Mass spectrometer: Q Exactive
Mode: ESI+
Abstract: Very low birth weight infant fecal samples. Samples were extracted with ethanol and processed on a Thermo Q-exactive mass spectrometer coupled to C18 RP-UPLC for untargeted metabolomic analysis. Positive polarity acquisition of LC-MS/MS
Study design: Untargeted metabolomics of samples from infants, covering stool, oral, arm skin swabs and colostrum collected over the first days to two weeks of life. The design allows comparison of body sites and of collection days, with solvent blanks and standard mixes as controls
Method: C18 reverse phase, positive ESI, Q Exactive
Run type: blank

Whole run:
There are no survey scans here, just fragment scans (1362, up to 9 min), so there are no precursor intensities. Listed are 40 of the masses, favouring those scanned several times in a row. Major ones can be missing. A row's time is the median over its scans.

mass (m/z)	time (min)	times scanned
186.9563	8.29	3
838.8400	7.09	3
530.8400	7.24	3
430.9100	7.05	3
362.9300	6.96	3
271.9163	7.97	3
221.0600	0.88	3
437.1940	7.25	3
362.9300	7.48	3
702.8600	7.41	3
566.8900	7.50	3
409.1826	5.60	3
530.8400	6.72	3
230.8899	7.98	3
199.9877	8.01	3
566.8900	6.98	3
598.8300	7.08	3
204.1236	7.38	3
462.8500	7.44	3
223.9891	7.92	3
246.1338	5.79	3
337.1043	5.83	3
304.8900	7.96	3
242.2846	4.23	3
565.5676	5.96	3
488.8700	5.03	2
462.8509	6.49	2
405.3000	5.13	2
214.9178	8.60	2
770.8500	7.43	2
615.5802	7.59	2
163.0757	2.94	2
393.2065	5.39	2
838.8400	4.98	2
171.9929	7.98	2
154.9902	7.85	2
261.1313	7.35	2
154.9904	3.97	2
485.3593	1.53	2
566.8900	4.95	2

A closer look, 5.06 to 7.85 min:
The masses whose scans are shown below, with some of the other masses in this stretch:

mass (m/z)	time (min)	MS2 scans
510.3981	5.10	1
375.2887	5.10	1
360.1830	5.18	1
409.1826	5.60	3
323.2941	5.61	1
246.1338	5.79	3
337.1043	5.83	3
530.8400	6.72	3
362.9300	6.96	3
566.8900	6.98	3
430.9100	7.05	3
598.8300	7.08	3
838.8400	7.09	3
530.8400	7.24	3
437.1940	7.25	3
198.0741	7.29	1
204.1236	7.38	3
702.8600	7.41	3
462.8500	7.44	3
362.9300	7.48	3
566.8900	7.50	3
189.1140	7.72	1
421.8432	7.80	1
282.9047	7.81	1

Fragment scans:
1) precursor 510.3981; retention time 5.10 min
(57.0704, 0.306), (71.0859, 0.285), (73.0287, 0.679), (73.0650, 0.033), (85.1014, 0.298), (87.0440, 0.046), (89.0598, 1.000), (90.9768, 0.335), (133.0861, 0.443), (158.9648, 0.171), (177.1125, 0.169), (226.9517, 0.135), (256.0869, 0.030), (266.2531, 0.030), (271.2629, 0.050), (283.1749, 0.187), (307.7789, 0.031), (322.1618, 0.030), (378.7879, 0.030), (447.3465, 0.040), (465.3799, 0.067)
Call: C26H56NO8+; most likely C26H52O8 as [M+NH4]+. No structure assigned. Likely class: Carboxylic acids and derivatives.
Chance of each structure for C26H52O8 [M+NH4]+:
  CCCCCCCCCCCCCOCCOCCOCCOCCOCCOCCOC=O (in silico), p=5%
  CCCCCCCCCCCCCC(=O)OCCOCCOCCOCCOCCOCCO, p=5%
  something else, p=90%
Fragment ions:
  57.0704 C4H9+
  71.0859 C5H11+
  73.0287 C3H5O2+
  85.1014 C6H13+
  87.0440 C4H7O2+
  89.0598 C4H9O2+
  133.0861 C6H13O3+
  177.1125 C8H17O4+
  271.2629 C17H35O2+
  283.1749 C12H27O7+
  465.3799 C25H53O7+ (CH3NO lost)

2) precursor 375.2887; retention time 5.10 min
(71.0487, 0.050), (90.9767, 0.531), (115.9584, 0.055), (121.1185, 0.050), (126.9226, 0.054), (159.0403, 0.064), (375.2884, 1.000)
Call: The ion is C22H40NaO3+. This ion alone may not settle the call.

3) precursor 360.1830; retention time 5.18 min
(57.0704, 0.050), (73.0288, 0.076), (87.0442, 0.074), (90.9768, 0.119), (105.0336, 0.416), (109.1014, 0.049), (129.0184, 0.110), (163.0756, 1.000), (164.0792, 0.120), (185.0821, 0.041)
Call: [M+NH4]+ of C20H22O5; best candidate, uncertain: Di(propylene glycol) dibenzoate, CC(COCC(C)OC(=O)c1ccccc1)OC(=O)c1ccccc1. Likely class: Benzene and substituted derivatives.
Chance of each structure for C20H22O5 [M+NH4]+:
  Di(propylene glycol) dibenzoate, CC(COCC(C)OC(=O)c1ccccc1)OC(=O)c1ccccc1, p=60%
  2-(2-benzoyloxypropoxy)propyl benzoate, CC(COC(=O)c1ccccc1)OCC(C)OC(=O)c1ccccc1, p=14%
  2-(1-benzoyloxypropan-2-yloxy)propyl benzoate, CC(COC(=O)c1ccccc1)OC(C)COC(=O)c1ccccc1, p=6%
  3-(3-benzoyloxypropoxy)propyl benzoate, O=C(OCCCOCCCOC(=O)c1ccccc1)c1ccccc1, p=4%
  something else, p=16%
Fragment ions:
  57.0704 C4H9+
  73.0288 C3H5O2+
  87.0442 C4H7O2+
  105.0336 C7H5O+
  109.1014 C8H13+
  129.0184 C5H5O4+
  163.0756 C10H11O2+
  185.0821 C9H13O4+

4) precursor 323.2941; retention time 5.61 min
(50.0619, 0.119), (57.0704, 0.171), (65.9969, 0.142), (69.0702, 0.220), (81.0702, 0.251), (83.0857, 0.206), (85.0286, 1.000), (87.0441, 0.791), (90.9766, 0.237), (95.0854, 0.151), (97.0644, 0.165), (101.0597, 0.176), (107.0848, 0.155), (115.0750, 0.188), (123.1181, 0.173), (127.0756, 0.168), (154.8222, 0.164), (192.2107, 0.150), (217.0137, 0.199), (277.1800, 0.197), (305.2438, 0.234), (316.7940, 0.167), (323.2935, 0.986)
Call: Tentative composition C21H39O2+. This spectrum alone may not be enough to confirm it.
Fragment ions:
  57.0704 C4H9+
  69.0702 C5H9+
  81.0702 C6H9+
  83.0857 C6H11+
  85.0286 C4H5O2+
  87.0441 C4H7O2+
  95.0854 C7H11+
  97.0644 C6H9O+
  101.0597 C5H9O2+
  107.0848 C8H11+
  115.0750 C6H11O2+
  123.1181 C9H15+
  127.0756 C7H11O2+
  323.2935 C21H39O2+ precursor

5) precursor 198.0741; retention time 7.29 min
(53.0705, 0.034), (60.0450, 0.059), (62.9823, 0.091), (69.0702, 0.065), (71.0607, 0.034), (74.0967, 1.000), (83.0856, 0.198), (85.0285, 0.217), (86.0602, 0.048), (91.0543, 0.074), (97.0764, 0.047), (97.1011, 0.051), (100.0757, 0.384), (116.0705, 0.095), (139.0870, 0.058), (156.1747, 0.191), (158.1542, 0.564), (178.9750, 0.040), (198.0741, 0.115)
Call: Tentative composition C7H13NNaO4+.
Fragment ions:
  60.0450 C2H6NO+
  69.0702 C5H9+
  74.0967 C4H12N+
  83.0856 C6H11+
  85.0285 C4H5O2+
  86.0602 C4H8NO+
  91.0543 C7H7+
  100.0757 C5H10NO+ (C2H3NaO3 lost)
  116.0705 C5H10NO2+ (C2H3NaO2 lost)
  198.0741 C7H13NNaO4+ precursor

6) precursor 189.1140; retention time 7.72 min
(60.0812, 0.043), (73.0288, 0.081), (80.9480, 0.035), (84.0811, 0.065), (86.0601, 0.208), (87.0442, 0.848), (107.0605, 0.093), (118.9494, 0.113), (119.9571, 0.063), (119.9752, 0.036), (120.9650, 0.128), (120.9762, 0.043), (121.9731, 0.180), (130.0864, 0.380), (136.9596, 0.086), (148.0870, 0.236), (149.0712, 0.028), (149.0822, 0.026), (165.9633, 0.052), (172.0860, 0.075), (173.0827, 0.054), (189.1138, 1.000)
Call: The ion is C10H13N4+. A better scan would help confirm this. Much of the strong signal is not assigned to this ion.

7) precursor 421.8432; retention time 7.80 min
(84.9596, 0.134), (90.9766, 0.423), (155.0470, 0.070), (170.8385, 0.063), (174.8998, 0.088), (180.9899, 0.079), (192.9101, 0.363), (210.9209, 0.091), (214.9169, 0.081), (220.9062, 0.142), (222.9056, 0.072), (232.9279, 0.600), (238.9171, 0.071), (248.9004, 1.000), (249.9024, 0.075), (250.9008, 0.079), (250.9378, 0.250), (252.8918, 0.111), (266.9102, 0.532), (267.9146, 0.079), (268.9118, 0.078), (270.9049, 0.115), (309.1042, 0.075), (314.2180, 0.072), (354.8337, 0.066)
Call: Reads as inorganic or metal-containing ion.

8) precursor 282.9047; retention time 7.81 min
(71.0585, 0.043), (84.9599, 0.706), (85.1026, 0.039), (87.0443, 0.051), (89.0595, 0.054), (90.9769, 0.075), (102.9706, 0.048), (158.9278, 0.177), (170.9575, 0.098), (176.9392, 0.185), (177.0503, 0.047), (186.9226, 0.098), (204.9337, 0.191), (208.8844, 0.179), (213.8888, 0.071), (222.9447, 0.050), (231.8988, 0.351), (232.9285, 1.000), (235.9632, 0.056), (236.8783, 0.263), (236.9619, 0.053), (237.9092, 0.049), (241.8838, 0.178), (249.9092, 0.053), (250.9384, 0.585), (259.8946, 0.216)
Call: Reads as inorganic or metal-containing ion.

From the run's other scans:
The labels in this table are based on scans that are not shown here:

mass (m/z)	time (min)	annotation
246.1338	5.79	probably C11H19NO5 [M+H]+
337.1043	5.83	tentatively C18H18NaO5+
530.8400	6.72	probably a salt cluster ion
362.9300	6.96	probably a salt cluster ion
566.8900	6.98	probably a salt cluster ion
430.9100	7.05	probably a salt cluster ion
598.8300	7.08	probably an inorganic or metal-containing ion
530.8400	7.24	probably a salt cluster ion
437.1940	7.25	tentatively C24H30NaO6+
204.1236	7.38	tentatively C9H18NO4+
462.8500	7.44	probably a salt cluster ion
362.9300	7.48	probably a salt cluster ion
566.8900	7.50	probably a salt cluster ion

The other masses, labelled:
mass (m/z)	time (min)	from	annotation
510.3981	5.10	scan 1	probably C26H52O8 [M+NH4]+
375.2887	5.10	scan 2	probably C22H40NaO3+
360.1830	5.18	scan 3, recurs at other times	tentatively Di(propylene glycol) dibenzoate, C20H22O5 [M+NH4]+, usually a lab contaminant (perhaps background, or a peak's tail)
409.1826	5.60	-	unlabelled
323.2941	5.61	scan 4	tentatively C21H39O2+
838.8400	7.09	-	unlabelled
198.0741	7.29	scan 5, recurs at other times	tentatively C7H13NNaO4+ (perhaps background, or a peak's tail)
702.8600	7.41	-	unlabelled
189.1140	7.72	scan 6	probably C10H13N4+ (the spectrum may be mixed)
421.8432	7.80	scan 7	probably an inorganic or metal-containing ion
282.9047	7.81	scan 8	probably an inorganic or metal-containing ion